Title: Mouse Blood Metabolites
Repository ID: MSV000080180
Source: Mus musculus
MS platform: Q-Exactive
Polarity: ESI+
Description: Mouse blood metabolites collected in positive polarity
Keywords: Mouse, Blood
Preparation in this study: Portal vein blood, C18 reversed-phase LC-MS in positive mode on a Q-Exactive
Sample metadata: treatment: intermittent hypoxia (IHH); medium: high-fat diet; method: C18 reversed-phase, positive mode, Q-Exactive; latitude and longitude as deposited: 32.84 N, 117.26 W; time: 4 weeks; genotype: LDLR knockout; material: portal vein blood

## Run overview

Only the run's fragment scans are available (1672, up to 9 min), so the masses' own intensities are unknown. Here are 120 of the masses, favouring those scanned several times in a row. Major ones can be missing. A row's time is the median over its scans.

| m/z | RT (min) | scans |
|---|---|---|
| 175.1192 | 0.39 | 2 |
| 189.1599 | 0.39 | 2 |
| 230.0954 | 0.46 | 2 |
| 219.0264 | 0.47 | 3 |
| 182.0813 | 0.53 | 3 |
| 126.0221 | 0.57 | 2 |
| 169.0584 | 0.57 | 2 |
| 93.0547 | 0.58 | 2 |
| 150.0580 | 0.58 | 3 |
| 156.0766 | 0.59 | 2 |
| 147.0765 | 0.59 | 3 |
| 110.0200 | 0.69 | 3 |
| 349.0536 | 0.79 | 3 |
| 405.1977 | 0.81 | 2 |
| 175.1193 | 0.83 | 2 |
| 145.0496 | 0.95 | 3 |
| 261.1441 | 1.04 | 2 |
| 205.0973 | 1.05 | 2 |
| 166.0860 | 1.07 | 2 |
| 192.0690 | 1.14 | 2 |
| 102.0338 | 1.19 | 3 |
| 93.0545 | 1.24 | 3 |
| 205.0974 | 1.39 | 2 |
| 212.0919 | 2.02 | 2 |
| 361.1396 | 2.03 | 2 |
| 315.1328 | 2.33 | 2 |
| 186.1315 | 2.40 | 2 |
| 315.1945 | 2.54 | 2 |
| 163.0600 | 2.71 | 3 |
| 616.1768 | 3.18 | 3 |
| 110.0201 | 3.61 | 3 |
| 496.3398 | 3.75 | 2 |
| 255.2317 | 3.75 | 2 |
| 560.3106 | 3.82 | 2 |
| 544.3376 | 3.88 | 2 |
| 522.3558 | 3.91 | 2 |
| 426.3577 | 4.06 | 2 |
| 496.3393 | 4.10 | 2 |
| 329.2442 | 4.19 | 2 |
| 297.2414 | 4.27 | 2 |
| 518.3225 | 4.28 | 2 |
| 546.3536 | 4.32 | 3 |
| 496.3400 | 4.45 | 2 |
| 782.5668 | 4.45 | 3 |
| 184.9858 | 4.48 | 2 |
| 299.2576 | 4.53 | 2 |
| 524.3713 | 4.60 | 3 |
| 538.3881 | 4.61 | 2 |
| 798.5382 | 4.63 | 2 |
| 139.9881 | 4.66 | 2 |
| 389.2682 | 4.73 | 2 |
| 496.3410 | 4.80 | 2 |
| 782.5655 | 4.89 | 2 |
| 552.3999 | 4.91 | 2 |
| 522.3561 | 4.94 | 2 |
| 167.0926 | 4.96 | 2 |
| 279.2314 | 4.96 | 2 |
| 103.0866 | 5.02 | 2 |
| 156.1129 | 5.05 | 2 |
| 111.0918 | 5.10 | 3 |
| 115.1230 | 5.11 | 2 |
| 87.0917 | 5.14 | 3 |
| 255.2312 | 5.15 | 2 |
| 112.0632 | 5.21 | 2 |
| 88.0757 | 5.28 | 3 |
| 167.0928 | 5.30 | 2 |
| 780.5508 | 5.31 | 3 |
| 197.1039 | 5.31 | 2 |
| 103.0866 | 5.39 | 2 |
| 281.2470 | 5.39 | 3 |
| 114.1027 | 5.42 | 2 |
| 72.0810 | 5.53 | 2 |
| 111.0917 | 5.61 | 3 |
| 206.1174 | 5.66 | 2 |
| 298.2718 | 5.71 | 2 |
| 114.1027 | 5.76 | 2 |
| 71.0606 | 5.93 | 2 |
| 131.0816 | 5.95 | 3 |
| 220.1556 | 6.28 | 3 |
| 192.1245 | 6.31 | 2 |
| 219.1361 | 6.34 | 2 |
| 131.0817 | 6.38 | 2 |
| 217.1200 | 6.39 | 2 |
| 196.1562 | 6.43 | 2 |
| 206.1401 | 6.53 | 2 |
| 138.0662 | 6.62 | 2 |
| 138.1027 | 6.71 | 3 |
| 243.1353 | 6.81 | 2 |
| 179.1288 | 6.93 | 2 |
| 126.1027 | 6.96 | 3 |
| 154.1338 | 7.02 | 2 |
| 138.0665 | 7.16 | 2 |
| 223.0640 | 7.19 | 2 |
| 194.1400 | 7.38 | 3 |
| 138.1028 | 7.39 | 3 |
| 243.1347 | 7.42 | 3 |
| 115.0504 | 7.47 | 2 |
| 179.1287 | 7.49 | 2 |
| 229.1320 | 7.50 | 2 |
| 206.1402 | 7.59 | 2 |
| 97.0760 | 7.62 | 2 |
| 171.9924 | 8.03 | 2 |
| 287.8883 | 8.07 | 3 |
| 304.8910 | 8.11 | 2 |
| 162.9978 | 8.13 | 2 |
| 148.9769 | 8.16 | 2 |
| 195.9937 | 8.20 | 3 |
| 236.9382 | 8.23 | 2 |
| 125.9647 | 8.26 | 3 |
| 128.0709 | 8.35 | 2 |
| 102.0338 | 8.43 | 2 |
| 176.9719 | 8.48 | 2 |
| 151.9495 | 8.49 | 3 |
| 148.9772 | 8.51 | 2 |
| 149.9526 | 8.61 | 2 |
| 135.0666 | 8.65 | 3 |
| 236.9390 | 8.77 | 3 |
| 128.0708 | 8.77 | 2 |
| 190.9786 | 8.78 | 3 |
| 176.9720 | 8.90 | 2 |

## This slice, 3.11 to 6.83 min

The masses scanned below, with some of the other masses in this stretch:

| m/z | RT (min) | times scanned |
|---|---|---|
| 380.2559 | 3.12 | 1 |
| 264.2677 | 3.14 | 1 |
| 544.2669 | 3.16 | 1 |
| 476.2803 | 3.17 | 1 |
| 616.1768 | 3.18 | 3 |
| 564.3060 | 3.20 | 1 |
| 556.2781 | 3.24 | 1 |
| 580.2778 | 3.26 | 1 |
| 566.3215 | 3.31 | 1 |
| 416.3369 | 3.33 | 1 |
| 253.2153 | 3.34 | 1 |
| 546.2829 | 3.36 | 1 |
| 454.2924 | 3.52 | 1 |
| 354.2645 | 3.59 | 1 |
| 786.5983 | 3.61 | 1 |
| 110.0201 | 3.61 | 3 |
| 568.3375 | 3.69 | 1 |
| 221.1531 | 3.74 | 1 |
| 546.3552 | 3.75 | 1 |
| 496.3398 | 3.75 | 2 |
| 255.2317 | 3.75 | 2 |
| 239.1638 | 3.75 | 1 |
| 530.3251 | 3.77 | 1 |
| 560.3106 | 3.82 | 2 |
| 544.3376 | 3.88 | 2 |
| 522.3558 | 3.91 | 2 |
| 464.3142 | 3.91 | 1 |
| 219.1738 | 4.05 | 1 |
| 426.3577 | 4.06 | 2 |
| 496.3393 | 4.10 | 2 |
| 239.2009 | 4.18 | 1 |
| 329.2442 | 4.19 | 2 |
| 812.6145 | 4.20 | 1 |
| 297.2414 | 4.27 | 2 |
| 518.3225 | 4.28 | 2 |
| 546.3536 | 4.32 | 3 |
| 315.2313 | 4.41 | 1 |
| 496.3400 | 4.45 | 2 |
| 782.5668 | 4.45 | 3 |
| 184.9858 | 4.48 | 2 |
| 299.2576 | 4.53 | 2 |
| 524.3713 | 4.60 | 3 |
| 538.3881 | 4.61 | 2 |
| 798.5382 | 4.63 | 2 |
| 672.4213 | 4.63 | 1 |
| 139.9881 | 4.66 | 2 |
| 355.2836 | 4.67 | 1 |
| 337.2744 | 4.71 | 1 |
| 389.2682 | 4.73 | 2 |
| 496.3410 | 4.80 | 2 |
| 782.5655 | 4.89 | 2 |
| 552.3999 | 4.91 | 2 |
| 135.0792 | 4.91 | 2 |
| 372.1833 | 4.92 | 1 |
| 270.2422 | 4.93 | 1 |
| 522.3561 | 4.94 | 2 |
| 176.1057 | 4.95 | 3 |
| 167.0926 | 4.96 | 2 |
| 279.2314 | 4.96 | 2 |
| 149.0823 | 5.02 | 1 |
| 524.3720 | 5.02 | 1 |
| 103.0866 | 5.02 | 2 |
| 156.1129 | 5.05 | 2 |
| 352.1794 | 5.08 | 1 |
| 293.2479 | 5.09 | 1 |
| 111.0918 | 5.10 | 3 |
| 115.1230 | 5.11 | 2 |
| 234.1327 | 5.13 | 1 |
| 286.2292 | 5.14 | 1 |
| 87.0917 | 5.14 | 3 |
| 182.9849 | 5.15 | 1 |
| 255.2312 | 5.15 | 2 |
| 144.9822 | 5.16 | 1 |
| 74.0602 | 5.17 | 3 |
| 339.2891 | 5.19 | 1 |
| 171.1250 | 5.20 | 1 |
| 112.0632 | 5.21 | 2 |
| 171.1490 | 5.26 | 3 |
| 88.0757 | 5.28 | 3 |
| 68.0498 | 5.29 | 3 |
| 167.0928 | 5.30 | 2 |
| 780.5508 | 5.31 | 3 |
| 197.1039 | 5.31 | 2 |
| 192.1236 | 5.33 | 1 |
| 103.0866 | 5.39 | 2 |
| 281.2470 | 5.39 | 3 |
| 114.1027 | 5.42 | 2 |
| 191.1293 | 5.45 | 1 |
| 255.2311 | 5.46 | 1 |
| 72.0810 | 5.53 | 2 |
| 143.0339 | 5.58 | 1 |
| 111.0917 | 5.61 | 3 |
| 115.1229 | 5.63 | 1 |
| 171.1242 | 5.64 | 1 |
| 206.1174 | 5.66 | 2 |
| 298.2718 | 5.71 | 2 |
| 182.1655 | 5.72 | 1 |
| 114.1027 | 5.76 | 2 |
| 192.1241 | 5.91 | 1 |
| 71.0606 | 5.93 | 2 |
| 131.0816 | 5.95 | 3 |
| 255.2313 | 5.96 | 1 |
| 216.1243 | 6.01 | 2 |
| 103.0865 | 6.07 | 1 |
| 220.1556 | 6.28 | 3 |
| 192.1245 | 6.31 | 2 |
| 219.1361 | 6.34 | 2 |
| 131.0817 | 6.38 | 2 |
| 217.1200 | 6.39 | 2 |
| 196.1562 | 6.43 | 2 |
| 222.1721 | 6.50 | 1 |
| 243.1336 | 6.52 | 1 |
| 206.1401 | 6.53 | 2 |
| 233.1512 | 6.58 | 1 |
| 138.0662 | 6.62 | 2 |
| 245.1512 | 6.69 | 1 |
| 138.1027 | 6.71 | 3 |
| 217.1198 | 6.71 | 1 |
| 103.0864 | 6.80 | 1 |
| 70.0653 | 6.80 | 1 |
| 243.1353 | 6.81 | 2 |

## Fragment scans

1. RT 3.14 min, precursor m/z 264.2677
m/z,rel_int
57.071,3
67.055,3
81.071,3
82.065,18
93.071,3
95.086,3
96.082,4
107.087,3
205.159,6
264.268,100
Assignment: Tentative composition C18H34N+.

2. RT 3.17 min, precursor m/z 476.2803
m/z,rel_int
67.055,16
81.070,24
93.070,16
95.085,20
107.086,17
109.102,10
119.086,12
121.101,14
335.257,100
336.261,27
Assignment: Ion formula C23H43NO7P+; adduct and structure open. Likely class: Glycerophospholipids.

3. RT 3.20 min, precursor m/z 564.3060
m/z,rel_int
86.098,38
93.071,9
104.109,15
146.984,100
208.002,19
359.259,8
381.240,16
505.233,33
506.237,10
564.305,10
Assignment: Mass differences fit C3H9N to 505.233. Likely the lipid LPC 20:5 (C28H48NO7P, [M+Na]+).

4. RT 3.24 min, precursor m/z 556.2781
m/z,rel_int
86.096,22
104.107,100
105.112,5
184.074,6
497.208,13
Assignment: Fragment formulas: 104.107 C5H14NO+, 86.096 C5H12N+. Likely the lipid LPC 18:3 (C26H48NO7P, [M+K]+).

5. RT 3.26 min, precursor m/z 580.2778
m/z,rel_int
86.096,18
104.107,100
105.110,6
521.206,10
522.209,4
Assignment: Elutes with scan 3, and together they fit one molecule, C28H48NO7P, as [M+Na]+ there and [M+K]+ here. Mass differences fit C3H9N to 521.206. A weak lead: LPC 20:5, C28H48NO7P, [M+K]+.

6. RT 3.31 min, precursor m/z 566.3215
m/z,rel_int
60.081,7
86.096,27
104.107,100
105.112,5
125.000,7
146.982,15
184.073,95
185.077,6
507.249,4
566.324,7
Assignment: Fragment formulas: 507.249 C25H41NaO7P+, 146.982 C2H5NaO4P+, 104.107 C5H14NO+, 86.096 C5H12N+, 60.081 C3H10N+. Ion formula C28H50NNaO7P+; adduct and structure open.

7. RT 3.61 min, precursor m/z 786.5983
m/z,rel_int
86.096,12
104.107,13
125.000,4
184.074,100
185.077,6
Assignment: [M+H]+ of PC 36:2, C44H84NO8P (rule-based lipid annotation).

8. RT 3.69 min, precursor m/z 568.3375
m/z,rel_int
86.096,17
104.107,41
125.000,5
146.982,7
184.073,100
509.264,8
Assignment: Likely the lipid LPC 22:6 (C30H50NO7P, [M+H]+).

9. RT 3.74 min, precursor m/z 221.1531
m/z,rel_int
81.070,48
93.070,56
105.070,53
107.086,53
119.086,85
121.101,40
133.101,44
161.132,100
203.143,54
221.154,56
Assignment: Fragments: 203.143 C14H19O+, 161.132 C12H17+, 119.086 C9H11+, 93.070 C7H9+. Ion formula C14H21O2+; adduct and structure open.

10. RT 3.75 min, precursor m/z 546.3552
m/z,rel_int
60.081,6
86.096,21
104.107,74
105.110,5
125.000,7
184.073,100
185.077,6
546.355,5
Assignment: lysophosphatidylcholine; LPC 20:3; C28H52NO7P; [M+H]+.

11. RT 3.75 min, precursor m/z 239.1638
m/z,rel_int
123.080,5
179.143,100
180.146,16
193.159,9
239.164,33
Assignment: Fragment formulas: 193.159 C13H21O+, 179.143 C12H19O+, 123.080 C8H11O+. Ion formula C14H23O3+; adduct and structure open.

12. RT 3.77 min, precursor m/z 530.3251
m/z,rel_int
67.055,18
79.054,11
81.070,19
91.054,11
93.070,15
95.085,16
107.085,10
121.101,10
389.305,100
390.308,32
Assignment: Ion formula C27H49NO7P+; adduct and structure open.

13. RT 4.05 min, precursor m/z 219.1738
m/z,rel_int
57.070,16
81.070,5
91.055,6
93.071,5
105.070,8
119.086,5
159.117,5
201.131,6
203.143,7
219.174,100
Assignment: Assigned ions: 105.070 C8H9+, 57.070 C4H9+. Ion formula C15H23O+; adduct and structure open.
Chance of each structure:
  3,5-Di-tert-butyl-4-hydroxybenzyl alcohol, CC(C)(C)c1cc(CO)cc(C(C)(C)C)c1O as [M+H-H2O]+, p=0.49
  C=C1C=C(C(C)(C)C)C(=O)C(C(C)(C)C)=C1 as [M+H]+, p=0.05
  something else, p=0.46

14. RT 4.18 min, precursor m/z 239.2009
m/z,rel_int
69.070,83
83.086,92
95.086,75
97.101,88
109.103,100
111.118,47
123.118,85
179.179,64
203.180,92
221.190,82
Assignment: Mass differences fit H2O to 221.190, 2 H2O to 203.180, C2H4O2 to 179.179. Ion formula C15H27O2+; adduct and structure open.

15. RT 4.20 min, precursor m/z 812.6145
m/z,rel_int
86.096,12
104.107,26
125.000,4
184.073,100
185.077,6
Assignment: Fragments: 184.073 C5H15NO4P+, 104.107 C5H14NO+. Fragments are those of a phosphatidylcholine. Mass fits PC 38:3, C46H86NO8P, as [M+H]+.

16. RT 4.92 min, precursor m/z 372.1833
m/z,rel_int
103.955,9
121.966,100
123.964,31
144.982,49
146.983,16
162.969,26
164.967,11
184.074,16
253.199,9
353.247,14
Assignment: Not annotated.

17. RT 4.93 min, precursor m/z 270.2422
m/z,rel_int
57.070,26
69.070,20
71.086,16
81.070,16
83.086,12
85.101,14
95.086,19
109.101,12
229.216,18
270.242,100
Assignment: Ion formula C16H32NO2+; adduct and structure open. A better scan would help confirm this.

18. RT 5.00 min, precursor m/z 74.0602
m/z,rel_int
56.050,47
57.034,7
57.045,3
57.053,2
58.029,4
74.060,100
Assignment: Mass differences fit NH3 to 57.034, H2O to 56.050. Likely formula C3H7NO ([M+H]+, ion C3H8NO+).
Chance of each structure for C3H7NO [M+H]+:
  Aminoacetone, CC(=O)CN, p=0.42
  Acetone oxime, CC(C)=NO, p=0.06
  N-Methylacetamide, CNC(C)=O, p=0.03
  3-Aminopropanal, NCCC=O, p=0.03
  something else, p=0.46

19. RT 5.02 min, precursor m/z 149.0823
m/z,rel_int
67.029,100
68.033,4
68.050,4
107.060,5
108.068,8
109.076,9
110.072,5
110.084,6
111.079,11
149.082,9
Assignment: Likely formula C7H8N4 ([M+H]+, ion C7H9N4+).
Chance of each structure for C7H8N4 [M+H]+:
  (2,6-dimethylpyrimidin-4-yl)cyanamide, Cc1cc(NC#N)nc(C)n1, p=0.40
  (4,6-Dimethylpyrimidin-2-yl)cyanamide, Cc1cc(C)nc(NC#N)n1, p=0.14
  5,7-dimethyl-[1,2,4]triazolo[1,5-a]pyrimidine, Cc1cc(C)n2ncnc2n1, p=0.10
  something else, p=0.36

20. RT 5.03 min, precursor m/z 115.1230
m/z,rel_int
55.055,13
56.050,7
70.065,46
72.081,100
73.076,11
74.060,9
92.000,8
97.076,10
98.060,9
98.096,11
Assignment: Mass differences fit NH3 to 98.096, C3H6 to 73.076, C2H7N to 70.065. Likely formula C6H14N2 ([M+H]+, ion C6H15N2+).

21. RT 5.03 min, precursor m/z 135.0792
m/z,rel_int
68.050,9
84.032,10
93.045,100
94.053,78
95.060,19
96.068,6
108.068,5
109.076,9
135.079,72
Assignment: Low-mass fragments fit 95.060 C5H7N2+, 93.045 C5H5N2+, 68.050 C4H6N+.

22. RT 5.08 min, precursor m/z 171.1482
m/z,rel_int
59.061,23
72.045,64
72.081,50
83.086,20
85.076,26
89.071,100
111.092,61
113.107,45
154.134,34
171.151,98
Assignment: Low-mass fragments fit 113.107 C6H13N2+, 111.092 C6H11N2+, 89.071 C3H9N2O+, 72.081 C4H10N+, 72.045 C3H6NO+. Formula candidates: C9H19N2O+, score 0.50.

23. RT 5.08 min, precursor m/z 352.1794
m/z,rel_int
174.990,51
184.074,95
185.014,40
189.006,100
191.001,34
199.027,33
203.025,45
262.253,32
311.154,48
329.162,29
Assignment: Reads as metal adduct ion. A better scan would help confirm this.

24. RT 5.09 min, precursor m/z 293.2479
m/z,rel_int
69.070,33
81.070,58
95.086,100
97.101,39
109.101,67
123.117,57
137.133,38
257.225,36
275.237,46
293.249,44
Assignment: Mass differences fit H2O to 275.237. Tentative composition C19H33O2+.

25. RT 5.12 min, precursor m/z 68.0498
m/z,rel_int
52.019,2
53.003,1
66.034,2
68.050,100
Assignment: Likely formula C4H5N ([M+H]+, ion C4H6N+).

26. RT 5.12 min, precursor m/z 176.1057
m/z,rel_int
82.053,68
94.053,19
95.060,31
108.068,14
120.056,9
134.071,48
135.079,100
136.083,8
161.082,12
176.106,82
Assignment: Tentative composition C11H14NO+. A better scan would help confirm this.

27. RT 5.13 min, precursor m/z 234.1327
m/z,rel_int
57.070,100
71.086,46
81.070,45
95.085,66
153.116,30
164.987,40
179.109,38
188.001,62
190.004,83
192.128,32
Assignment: Low-mass fragments fit 95.085 C7H11+, 81.070 C6H9+, 71.086 C5H11+, 57.070 C4H9+.

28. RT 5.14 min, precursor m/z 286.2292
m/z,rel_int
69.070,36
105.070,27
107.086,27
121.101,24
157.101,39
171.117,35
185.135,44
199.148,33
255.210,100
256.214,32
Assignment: Low-mass fragments fit 171.117 C13H15+, 157.101 C12H13+, 107.086 C8H11+, 105.070 C8H9+, 69.070 C5H9+.

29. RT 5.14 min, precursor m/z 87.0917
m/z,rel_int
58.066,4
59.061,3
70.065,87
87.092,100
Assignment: Mass differences fit NH3 to 70.065. Tentatively Piperazine, C1CNCCN1 (C4H10N2, [M+H]+).
Chance of each structure for C4H10N2 [M+H]+:
  Piperazine, C1CNCCN1, p=0.70
  pyrrolidin-3-amine, NC1CCNC1, p=0.04
  something else, p=0.26

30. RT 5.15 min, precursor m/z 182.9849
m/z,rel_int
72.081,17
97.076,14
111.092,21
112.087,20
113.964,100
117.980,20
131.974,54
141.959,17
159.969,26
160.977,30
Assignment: Reads as inorganic or metal-containing ion.

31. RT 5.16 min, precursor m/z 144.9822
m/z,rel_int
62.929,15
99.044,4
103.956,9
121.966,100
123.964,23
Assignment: Reads as inorganic or metal-containing ion.

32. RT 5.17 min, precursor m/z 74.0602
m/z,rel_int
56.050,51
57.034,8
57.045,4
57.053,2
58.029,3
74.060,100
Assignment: Mass differences fit NH3 to 57.034, H2O to 56.050. Likely formula C3H7NO ([M+H]+, ion C3H8NO+).
Chance of each structure for C3H7NO [M+H]+:
  Aminoacetone, CC(=O)CN, p=0.24
  Acetone oxime, CC(C)=NO, p=0.06
  N-Methylacetamide, CNC(C)=O, p=0.03
  3-Aminopropanal, NCCC=O, p=0.03
  something else, p=0.64

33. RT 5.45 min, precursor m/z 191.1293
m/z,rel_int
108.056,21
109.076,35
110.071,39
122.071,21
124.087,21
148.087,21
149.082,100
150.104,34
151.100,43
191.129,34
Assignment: Mass differences fit C3H6 to 149.082. Tentative composition C10H15N4+. The call may need more than this one scan.

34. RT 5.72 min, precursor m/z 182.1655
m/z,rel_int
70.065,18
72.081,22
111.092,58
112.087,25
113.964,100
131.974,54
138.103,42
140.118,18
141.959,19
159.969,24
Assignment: Mass differences fit C3H6 to 140.118. Tentative composition C10H20N3+. The call may need more than this one scan.

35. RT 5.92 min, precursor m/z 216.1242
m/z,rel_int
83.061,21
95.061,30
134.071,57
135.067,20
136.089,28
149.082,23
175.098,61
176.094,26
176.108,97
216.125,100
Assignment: Tentative composition C11H14N5+. The call may need more than this one scan.

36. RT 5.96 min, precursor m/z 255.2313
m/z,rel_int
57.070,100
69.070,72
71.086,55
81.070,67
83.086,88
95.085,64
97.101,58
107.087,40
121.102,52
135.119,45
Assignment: Low-mass fragments fit 95.085 C7H11+, 83.086 C6H11+, 81.070 C6H9+, 69.070 C5H9+, 57.070 C4H9+.

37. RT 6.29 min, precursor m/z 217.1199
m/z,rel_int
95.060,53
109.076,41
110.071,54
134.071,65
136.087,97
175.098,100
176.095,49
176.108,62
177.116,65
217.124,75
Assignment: Low-mass fragments fit 109.076 C6H9N2+, 95.060 C5H7N2+.

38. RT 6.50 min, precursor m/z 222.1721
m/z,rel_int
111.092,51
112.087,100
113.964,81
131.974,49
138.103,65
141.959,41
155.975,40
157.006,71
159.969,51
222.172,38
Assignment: Tentative composition C11H20N5+. The call may need more than this one scan.

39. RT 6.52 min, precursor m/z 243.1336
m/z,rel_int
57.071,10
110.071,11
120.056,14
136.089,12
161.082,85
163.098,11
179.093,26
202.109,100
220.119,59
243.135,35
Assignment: Tentative composition C12H15N6+. This ion alone may not settle the call.

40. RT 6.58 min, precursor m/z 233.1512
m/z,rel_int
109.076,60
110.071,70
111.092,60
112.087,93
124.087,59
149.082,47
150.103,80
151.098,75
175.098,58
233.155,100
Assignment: Low-mass fragments fit 111.092 C6H11N2+. Formula candidates: C11H17N6+, score 0.62.

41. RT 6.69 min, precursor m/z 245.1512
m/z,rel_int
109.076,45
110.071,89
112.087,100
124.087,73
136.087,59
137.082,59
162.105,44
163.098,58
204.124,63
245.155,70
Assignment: Low-mass fragments fit 109.076 C6H9N2+. Formula candidates: C12H17N6+, score 0.52.

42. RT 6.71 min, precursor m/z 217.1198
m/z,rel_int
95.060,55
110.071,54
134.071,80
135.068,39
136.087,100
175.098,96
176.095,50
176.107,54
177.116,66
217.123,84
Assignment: Low-mass fragments fit 95.060 C5H7N2+. Formula candidates: C10H13N6+, score 0.12.

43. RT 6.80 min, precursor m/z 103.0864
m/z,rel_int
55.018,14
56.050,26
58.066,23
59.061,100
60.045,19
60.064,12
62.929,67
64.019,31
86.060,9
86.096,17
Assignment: Mass differences fit CH3NO to 58.066. Likely formula C4H10N2O ([M+H]+, ion C4H11N2O+).

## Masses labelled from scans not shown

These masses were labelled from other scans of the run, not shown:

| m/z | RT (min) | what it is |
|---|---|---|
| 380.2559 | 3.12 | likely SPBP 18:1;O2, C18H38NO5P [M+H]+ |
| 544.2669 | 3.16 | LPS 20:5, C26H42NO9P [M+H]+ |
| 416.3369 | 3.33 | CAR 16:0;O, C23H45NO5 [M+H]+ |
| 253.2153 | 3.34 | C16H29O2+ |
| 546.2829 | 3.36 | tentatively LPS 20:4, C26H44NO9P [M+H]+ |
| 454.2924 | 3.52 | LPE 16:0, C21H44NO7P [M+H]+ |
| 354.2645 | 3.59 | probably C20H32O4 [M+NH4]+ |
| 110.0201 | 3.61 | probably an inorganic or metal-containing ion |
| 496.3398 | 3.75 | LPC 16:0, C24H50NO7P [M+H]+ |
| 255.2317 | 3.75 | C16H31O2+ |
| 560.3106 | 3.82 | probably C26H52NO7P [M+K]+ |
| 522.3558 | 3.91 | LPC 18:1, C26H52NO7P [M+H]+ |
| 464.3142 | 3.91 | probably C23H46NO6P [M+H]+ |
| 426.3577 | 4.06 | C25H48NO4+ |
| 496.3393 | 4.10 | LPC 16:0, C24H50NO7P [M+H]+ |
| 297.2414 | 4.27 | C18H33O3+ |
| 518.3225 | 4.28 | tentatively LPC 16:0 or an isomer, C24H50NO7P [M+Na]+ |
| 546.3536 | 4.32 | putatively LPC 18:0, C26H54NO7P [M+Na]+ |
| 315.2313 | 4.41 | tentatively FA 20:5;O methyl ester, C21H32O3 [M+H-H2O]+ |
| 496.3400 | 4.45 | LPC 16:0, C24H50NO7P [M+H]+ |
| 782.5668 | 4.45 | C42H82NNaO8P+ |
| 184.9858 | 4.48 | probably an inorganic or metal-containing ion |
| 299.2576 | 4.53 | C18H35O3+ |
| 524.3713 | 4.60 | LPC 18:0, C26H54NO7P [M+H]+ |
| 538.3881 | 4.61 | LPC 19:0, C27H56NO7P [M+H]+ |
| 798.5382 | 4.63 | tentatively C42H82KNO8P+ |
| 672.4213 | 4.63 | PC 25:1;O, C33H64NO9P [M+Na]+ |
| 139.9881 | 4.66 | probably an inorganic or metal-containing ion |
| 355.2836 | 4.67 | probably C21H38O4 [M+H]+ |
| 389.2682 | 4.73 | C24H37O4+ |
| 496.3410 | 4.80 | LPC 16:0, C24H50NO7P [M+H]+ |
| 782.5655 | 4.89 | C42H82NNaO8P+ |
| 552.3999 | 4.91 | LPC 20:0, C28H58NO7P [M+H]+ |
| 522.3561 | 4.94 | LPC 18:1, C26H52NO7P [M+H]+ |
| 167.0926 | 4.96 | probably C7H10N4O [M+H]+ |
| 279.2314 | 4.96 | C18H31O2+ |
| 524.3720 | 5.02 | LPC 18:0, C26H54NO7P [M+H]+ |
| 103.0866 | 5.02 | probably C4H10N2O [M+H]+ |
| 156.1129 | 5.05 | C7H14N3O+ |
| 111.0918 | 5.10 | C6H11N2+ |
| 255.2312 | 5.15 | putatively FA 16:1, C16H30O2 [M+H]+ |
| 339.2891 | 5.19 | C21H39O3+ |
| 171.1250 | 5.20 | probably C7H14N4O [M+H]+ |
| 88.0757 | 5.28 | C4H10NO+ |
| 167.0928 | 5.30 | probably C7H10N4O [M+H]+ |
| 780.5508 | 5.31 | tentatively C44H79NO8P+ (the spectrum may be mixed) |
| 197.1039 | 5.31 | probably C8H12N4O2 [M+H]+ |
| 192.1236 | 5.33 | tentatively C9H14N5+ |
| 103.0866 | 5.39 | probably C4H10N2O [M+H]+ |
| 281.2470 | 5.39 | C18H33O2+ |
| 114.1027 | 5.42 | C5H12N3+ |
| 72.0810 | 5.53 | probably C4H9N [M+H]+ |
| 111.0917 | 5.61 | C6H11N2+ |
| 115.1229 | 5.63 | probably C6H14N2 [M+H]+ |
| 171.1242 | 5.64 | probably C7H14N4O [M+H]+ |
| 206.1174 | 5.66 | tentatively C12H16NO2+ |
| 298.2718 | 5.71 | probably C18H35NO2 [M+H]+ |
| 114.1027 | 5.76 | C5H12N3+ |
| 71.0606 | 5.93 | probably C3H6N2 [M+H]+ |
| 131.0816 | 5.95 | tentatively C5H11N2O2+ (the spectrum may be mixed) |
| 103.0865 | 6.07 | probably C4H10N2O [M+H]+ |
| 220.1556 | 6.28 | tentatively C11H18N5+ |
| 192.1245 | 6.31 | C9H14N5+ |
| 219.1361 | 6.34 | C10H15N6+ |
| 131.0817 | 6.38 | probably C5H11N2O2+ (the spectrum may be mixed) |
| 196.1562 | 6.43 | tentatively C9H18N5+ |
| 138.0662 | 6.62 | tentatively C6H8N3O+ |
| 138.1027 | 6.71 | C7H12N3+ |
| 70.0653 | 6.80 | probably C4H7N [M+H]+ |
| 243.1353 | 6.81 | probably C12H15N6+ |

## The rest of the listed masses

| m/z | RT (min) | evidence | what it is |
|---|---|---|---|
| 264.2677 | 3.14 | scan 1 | tentatively C18H34N+ |
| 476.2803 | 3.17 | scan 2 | C23H43NO7P+ |
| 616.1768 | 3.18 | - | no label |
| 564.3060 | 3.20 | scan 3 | likely LPC 20:5, C28H48NO7P [M+Na]+ |
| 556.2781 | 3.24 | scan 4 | likely LPC 18:3, C26H48NO7P [M+K]+ |
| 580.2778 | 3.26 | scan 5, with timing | probably [M+K]+ of the molecule that gives 564.3060 (likely LPC 20:5) |
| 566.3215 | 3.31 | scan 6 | C28H50NNaO7P+ |
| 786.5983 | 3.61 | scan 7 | PC 36:2, C44H84NO8P [M+H]+ |
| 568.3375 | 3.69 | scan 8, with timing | likely LPC 22:6, C30H50NO7P [M+H]+, though it may just be [M+Na]+ of the molecule that gives 546.3552 (LPC 20:3) |
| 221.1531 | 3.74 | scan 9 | C14H21O2+ |
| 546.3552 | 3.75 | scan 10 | LPC 20:3, C28H52NO7P [M+H]+ |
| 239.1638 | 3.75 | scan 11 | C14H23O3+ |
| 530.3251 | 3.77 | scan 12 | C27H49NO7P+ |
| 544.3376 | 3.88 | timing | probably [M+Na]+ of the molecule that gives 522.3558 (LPC 18:1) |
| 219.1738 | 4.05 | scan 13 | C15H23O+ |
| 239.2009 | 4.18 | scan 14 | C15H27O2+ |
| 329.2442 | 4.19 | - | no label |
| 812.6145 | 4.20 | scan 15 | PC 38:3, C46H86NO8P [M+H]+ |
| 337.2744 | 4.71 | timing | probably [M+H-H2O]+ of the molecule that gives 355.2836 (C21H38O4) |
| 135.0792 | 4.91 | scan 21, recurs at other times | no label (perhaps background, or a peak's tail) |
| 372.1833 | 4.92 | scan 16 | no label |
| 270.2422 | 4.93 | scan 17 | probably C16H32NO2+ |
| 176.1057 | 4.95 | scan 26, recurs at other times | tentatively C11H14NO+ (perhaps background, or a peak's tail) |
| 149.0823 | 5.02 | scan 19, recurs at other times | probably C7H8N4 [M+H]+ (perhaps background, or a peak's tail) |
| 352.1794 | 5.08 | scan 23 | probably a metal adduct ion |
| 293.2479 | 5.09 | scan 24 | tentatively C19H33O2+ |
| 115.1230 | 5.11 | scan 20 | probably C6H14N2 [M+H]+ |
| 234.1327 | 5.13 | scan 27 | no label |
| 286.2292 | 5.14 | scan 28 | no label |
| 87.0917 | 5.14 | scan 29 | tentatively Piperazine, C4H10N2 [M+H]+ |
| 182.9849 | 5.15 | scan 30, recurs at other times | probably an inorganic or metal-containing ion (perhaps background, or a peak's tail) |
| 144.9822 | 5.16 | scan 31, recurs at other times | probably an inorganic or metal-containing ion (perhaps background, or a peak's tail) |
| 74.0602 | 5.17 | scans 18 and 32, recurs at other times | probably C3H7NO [M+H]+ (perhaps background, or a peak's tail) |
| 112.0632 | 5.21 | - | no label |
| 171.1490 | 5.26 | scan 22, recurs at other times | no label (perhaps background, or a peak's tail) |
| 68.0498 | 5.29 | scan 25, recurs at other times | probably C4H5N [M+H]+ (perhaps background, or a peak's tail) |
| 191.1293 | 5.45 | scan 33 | tentatively C10H15N4+ |
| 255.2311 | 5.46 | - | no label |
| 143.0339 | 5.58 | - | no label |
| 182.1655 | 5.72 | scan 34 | tentatively C10H20N3+ |
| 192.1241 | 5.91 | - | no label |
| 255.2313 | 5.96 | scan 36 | no label |
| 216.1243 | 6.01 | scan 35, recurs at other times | tentatively C11H14N5+ (perhaps background, or a peak's tail) |
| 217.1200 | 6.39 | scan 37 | no label |
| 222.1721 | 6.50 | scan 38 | tentatively C11H20N5+ |
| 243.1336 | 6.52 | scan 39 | tentatively C12H15N6+ |
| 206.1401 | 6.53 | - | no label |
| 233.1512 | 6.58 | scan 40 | no label |
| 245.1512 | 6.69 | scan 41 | no label |
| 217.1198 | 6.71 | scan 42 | no label |
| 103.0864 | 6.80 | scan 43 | probably C4H10N2O [M+H]+ |

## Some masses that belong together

- At 3.20 min, 2 masses probably come from one molecule, likely LPC 20:5 (C28H48NO7P): 564.3060 [M+Na]+ and 580.2778 [M+K]+.
- At 3.91 min, 2 masses probably come from one molecule, LPC 18:1 (C26H52NO7P): 522.3558 [M+H]+ and 544.3376 [M+Na]+.
- At 4.67 min, 2 masses probably come from one molecule, C21H38O4: 355.2836 [M+H]+ and 337.2744 [M+H-H2O]+.